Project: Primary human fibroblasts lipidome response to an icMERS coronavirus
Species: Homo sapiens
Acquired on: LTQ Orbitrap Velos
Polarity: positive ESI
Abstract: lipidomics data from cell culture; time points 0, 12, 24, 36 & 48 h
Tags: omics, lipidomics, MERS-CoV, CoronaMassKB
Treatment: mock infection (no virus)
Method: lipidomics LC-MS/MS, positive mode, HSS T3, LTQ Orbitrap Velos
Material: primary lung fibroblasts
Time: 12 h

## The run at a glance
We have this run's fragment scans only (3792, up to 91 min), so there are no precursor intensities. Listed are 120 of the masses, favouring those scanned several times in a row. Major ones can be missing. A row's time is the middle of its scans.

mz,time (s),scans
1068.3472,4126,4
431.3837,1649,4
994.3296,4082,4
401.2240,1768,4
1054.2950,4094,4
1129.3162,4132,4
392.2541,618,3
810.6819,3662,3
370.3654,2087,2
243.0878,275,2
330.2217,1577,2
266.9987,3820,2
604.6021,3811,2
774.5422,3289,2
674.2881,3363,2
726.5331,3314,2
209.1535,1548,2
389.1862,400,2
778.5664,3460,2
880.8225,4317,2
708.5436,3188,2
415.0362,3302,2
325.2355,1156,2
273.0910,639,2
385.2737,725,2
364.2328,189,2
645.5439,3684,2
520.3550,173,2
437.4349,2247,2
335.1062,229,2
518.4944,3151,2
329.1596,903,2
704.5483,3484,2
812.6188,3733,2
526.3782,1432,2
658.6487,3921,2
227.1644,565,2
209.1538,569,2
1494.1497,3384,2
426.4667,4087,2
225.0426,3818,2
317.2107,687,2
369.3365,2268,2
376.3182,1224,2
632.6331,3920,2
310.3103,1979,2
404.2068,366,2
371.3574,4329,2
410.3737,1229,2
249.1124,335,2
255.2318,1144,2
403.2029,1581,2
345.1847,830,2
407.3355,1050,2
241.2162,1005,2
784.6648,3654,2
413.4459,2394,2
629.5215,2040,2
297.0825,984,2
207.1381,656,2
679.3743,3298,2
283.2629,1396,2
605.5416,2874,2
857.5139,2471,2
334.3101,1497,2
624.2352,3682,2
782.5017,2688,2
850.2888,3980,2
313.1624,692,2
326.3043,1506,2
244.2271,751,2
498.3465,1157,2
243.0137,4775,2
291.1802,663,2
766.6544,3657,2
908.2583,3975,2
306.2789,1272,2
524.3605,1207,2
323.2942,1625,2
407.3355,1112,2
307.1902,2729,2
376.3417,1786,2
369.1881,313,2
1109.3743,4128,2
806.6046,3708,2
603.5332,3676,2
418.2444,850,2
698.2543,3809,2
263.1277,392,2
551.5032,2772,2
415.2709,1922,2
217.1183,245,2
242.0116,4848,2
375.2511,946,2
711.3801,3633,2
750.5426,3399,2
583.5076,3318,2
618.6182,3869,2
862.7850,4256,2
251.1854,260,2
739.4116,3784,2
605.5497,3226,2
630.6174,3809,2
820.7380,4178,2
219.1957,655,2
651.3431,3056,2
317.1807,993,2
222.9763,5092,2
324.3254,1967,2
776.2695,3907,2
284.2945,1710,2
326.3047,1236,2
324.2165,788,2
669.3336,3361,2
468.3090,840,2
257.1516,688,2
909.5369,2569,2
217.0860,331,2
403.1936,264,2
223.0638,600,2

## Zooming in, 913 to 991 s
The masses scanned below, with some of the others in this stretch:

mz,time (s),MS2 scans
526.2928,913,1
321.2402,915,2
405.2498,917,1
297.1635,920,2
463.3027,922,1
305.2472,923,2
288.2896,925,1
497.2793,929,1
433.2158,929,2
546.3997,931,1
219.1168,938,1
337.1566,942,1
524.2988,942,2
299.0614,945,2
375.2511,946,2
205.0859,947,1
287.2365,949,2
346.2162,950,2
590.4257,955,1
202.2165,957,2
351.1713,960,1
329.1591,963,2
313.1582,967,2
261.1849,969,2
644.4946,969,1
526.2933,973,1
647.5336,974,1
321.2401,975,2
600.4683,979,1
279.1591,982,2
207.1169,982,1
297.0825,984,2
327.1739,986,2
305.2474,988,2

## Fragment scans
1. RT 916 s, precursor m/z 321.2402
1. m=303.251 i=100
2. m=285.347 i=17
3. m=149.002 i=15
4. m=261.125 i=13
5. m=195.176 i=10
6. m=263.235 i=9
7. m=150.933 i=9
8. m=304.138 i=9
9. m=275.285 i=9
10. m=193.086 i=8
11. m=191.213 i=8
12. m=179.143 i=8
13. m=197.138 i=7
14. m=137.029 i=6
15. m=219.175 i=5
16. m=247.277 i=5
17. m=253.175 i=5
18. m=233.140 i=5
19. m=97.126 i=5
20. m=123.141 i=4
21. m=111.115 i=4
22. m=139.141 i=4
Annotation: Ion formula C18H34NaO3+; adduct and structure open. Another ion of the same compound would help confirm this. Much of the strong signal is not assigned to this ion.

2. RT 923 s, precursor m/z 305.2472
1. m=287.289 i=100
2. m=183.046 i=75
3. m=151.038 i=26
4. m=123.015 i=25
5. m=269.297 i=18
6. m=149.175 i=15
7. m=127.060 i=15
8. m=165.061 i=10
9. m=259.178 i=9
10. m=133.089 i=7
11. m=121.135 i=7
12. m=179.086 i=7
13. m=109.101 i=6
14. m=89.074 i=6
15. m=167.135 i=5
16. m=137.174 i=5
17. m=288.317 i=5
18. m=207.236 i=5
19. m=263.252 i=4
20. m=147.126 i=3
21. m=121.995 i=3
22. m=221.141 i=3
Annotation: Ion formula C20H33O2+; adduct and structure open. A better scan would help confirm this. Much of the strong signal is not assigned to this ion.

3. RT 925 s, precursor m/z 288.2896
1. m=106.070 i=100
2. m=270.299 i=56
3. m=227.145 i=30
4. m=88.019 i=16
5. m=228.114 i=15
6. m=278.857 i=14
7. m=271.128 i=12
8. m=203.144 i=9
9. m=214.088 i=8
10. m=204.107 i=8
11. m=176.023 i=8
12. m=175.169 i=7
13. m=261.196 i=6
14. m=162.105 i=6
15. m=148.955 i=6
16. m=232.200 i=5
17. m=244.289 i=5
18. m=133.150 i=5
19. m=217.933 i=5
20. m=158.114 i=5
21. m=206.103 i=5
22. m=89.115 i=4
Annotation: Ion formula probably C17H38NO2+. Much of the strong signal is not assigned to this ion.

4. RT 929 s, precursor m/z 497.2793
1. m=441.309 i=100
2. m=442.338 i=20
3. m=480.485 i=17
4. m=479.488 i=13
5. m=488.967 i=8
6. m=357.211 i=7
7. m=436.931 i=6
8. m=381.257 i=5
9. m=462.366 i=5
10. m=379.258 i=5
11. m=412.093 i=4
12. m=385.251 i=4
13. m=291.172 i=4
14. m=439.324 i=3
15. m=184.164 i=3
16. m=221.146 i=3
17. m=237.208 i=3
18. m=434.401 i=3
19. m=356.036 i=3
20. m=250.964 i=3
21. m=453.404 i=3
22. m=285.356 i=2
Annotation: Ion formula probably C28H43NaO4P+. Another ion of the same compound would help confirm this. Much of the strong signal is not assigned to this ion.

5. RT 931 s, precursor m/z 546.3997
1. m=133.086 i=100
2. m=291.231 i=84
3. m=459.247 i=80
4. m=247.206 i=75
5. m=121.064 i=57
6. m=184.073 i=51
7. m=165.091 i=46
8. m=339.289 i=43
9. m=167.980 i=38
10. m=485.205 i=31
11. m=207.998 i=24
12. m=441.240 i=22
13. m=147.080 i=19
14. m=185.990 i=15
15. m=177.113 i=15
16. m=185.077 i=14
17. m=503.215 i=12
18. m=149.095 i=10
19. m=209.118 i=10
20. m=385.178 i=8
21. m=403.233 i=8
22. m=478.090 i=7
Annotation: Low-mass fragments fit 165.091 C10H13O2+, 133.086 C6H13O3+, 121.064 C8H9O+.

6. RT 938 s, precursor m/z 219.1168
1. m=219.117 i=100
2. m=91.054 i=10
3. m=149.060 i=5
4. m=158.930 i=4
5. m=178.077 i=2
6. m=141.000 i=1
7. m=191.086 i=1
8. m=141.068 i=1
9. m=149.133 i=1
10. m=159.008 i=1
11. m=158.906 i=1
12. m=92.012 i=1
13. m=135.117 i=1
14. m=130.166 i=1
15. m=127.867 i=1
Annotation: Mass differences fit C2H4 to 191.086.

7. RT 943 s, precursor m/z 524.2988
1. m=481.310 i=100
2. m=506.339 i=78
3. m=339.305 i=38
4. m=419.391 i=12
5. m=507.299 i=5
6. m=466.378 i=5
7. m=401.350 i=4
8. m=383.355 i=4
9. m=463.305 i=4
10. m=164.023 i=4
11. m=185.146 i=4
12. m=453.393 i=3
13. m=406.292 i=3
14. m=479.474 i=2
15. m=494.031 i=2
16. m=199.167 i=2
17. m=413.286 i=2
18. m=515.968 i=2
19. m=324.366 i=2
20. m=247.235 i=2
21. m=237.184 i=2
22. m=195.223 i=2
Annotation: Ion formula C24H47NO9P+; adduct and structure open. A better scan would help confirm this. Much of the strong signal is not assigned to this ion.

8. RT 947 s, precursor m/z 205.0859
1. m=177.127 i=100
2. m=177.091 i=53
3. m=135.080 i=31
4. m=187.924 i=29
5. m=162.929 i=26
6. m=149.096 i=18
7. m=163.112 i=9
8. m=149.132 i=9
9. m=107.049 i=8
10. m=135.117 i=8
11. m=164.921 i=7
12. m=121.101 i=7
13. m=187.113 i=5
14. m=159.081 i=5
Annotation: Ion formula probably C12H13O3+.

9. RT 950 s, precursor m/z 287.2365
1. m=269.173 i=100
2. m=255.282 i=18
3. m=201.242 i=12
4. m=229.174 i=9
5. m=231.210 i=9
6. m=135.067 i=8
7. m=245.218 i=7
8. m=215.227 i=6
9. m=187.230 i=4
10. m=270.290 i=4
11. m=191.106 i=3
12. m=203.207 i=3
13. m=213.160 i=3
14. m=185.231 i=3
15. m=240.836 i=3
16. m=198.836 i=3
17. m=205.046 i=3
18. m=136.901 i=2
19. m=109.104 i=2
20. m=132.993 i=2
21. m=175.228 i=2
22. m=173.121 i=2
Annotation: Ion formula probably C20H31O+. A better scan would help confirm this. Much of the strong signal is not assigned to this ion.

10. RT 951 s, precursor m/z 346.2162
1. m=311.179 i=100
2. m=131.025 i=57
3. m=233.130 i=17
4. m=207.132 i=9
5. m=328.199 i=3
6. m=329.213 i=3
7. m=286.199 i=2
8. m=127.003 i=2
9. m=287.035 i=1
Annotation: Ion formula probably C24H28NO+. A better scan would help confirm this. Confidence 0.81.
Peaks: 311.179 C24H23+ (H2O + NH3 lost)

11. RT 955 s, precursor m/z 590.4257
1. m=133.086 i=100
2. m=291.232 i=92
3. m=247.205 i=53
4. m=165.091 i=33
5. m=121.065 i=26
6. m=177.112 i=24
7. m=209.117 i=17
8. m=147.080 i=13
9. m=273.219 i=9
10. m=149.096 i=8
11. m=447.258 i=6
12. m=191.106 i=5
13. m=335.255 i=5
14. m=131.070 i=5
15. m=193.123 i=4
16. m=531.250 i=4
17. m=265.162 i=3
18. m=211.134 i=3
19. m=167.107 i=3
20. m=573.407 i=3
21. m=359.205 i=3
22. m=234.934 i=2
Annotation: Likely formula C31H56O9 ([M+NH4]+, ion C31H60NO9+). Confidence 0.98.
Peaks: 447.258 C22H39O9+ (C9H21N lost); 291.232 C19H31O2+; 247.205 C17H27O+; 209.117 C12H17O3+; 191.106 C12H15O2+; 165.091 C10H13O2+; 149.096 C10H13O+; 147.080 C10H11O+; 131.070 C6H11O3+; 121.065 C8H9O+
Ranked candidates for C31H56O9 [M+NH4]+: CCCCCCCCCc1ccc(OCCOCCOCCOCCOCCOCCOCCOCCO)cc1 48%; CCC(C)CCC(CC)c1ccc(OCCOCCOCCOCCOCCOCCOCCOCCO)cc1 4%; CCCCCCC(C)(C)c1ccc(OCCOCCOCCOCCOCCOCCOCCOCCO)cc1 4%; CCCCC(CCCC)c1ccc(OCCOCCOCCOCCOCCOCCOCCOCCO)cc1 3%; not listed 41%

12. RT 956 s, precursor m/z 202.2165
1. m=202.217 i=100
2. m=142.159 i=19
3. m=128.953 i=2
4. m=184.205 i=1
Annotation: Likely formula C12H27NO ([M+H]+, ion C12H28NO+). Confidence 0.87.
Peaks: 202.217 C12H28NO+ (precursor); 184.205 C12H26N+ (H2O lost); 142.159 C9H20N+ (C3H8O lost)

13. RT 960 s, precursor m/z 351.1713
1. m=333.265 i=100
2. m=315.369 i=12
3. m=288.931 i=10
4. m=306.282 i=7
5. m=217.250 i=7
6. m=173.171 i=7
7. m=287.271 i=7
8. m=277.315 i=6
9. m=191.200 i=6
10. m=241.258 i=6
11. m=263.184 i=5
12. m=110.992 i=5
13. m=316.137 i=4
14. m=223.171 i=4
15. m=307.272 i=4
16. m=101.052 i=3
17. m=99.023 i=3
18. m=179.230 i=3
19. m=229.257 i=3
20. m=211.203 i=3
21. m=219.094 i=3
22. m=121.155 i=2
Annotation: Ion formula probably C24H24NaO+. Another ion of the same compound would help confirm this. Much of the strong signal is not assigned to this ion.

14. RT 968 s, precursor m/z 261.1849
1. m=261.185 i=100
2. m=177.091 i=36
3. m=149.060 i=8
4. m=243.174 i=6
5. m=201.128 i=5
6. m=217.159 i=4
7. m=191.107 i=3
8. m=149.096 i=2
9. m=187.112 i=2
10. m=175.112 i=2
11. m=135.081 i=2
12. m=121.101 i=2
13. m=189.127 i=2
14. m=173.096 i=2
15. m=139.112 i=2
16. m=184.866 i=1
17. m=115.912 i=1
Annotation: Ion formula C17H25O2+; adduct and structure open. Confidence 0.98.
Peaks: 261.185 C17H25O2+ (precursor); 243.174 C17H23O+ (H2O lost); 217.159 C15H21O+ (C2H4O lost); 201.128 C14H17O+ (C3H8O lost); 191.107 C12H15O2+ (C5H10 lost); 189.127 C13H17O+ (C4H8O lost); 187.112 C13H15O+ (C4H10O lost); 177.091 C11H13O2+ (C6H12 lost); 175.112 C12H15O+ (C5H10O lost); 173.096 C12H13O+ (C5H12O lost); 149.096 C10H13O+ (C7H12O lost); 149.060 C9H9O2+ (C8H16 lost); 139.112 C9H15O+ (C8H10O lost); 135.081 C9H11O+ (C8H14O lost); 121.101 C9H13+ (C8H12O2 lost)

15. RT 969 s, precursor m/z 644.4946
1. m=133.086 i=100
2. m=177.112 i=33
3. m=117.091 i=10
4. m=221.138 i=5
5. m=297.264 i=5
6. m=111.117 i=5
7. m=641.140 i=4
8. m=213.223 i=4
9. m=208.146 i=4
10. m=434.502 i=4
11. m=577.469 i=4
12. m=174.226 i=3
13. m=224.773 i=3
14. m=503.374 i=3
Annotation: [M+NH4]+ of C32H66O11; a weak lead is CCCCCCCCCCCCOCCOCCOCCOCCOCCOCCOCCOCCOCCOCCO or something close to it. Confidence 0.52. Likely class: Organooxygen compounds.
Peaks: 221.138 C10H21O5+; 177.112 C8H17O4+; 133.086 C6H13O3+; 117.091 C6H13O2+; 111.117 C8H15+
Ranked candidates for C32H66O11 [M+NH4]+: CCCCCCCCCCCCOCCOCCOCCOCCOCCOCCOCCOCCOCCOCCO 39%; not listed 61%

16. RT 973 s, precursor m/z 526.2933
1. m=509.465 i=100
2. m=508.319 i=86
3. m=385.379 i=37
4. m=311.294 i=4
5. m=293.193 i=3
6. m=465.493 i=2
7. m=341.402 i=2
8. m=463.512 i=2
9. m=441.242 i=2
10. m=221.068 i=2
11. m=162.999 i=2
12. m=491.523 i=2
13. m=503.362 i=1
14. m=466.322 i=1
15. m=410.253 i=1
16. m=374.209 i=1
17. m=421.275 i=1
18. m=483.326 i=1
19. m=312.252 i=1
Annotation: Ion formula probably C30H36N7O2+. A better scan would help confirm this. Much of the strong signal is not assigned to this ion.

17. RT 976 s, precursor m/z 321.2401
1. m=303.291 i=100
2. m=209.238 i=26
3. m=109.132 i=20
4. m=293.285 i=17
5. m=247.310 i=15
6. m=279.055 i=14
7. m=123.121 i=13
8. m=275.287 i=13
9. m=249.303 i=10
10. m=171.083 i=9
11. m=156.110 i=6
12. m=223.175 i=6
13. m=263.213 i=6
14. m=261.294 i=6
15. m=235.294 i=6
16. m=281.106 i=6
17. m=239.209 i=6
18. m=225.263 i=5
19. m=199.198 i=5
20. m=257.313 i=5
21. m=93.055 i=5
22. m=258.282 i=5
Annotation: Ion formula C18H34NaO3+; adduct and structure open. Another ion of the same compound would help confirm this. Much of the strong signal is not assigned to this ion.

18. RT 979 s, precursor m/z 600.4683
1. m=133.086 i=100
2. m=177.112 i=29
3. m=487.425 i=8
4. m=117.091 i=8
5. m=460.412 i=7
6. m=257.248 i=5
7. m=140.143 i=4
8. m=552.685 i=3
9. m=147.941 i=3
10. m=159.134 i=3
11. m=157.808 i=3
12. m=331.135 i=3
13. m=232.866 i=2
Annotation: [M+NH4]+ of C30H62O10; probably Polidocanol, CCCCCCCCCCCCOCCOCCOCCOCCOCCOCCOCCOCCOCCO or a near isomer. Confidence 0.88. Likely class: Organooxygen compounds.
Peaks: 257.248 C16H33O2+; 177.112 C8H17O4+; 133.086 C6H13O3+; 117.091 C6H13O2+

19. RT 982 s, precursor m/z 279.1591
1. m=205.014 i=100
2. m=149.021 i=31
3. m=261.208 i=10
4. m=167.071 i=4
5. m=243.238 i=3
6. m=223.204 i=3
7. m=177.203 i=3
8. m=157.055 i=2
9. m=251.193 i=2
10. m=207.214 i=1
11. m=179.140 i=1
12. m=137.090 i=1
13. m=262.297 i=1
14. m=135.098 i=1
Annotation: Ion formula C16H23O4+; adduct and structure open. A better scan would help confirm this. Much of the strong signal is not assigned to this ion.

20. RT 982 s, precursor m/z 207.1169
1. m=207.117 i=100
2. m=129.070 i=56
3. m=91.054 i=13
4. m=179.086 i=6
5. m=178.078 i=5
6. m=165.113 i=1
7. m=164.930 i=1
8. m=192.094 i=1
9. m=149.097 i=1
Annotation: Ion formula C16H15+; adduct and structure open. Confidence 1.00.
Peaks: 207.117 C16H15+ (precursor); 179.086 C14H11+ (C2H4 lost); 129.070 C10H9+ (C6H6 lost); 91.054 C7H7+ (C9H8 lost)

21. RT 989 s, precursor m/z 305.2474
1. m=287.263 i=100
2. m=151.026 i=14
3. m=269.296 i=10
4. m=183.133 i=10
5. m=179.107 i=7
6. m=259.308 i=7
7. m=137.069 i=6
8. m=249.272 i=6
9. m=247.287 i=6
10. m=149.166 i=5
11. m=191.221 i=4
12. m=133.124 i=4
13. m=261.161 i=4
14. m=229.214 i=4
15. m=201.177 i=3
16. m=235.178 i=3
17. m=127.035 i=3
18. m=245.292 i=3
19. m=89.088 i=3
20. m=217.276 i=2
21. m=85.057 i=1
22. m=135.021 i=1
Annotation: Ion formula C20H33O2+; adduct and structure open. A better scan would help confirm this. Much of the strong signal is not assigned to this ion.

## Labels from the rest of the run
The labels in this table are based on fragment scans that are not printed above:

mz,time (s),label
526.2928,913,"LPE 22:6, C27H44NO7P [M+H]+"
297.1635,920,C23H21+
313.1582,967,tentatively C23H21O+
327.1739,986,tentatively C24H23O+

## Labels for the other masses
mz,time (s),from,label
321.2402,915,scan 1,probably C18H34NaO3+ (the spectrum may be mixed)
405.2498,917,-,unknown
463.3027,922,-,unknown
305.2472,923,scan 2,probably C20H33O2+ (the spectrum may be mixed)
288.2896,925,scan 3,tentatively C17H38NO2+ (the spectrum may be mixed)
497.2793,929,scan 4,tentatively C28H43NaO4P+ (the spectrum may be mixed)
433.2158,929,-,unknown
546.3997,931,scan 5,unknown
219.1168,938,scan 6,unknown
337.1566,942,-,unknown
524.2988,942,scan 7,probably C24H47NO9P+ (the spectrum may be mixed)
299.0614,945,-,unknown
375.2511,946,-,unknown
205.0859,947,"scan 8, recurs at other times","tentatively C12H13O3+ (perhaps background, or a peak's tail)"
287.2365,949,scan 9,tentatively C20H31O+ (the spectrum may be mixed)
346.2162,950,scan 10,tentatively C24H28NO+
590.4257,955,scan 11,probably C31H56O9 [M+NH4]+
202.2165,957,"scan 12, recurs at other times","probably C12H27NO [M+H]+ (perhaps background, or a peak's tail)"
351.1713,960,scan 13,tentatively C24H24NaO+ (the spectrum may be mixed)
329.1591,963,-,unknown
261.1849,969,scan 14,C17H25O2+
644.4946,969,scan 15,"tentatively CCCCCCCCCCCCOCCOCCOCCOCCOCCOCCOCCOCCOCCOCCO or an isomer, C32H66O11 [M+NH4]+, usually a lab contaminant"
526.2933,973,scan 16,tentatively C30H36N7O2+ (the spectrum may be mixed)
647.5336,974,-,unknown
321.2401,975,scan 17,probably C18H34NaO3+ (the spectrum may be mixed)
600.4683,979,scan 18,"likely Polidocanol or an isomer, C30H62O10 [M+NH4]+, usually a lab contaminant"
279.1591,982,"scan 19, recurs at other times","probably C16H23O4+ (the spectrum may be mixed) (perhaps background, or a peak's tail)"
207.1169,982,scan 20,C16H15+
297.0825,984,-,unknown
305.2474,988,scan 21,probably C20H33O2+ (the spectrum may be mixed)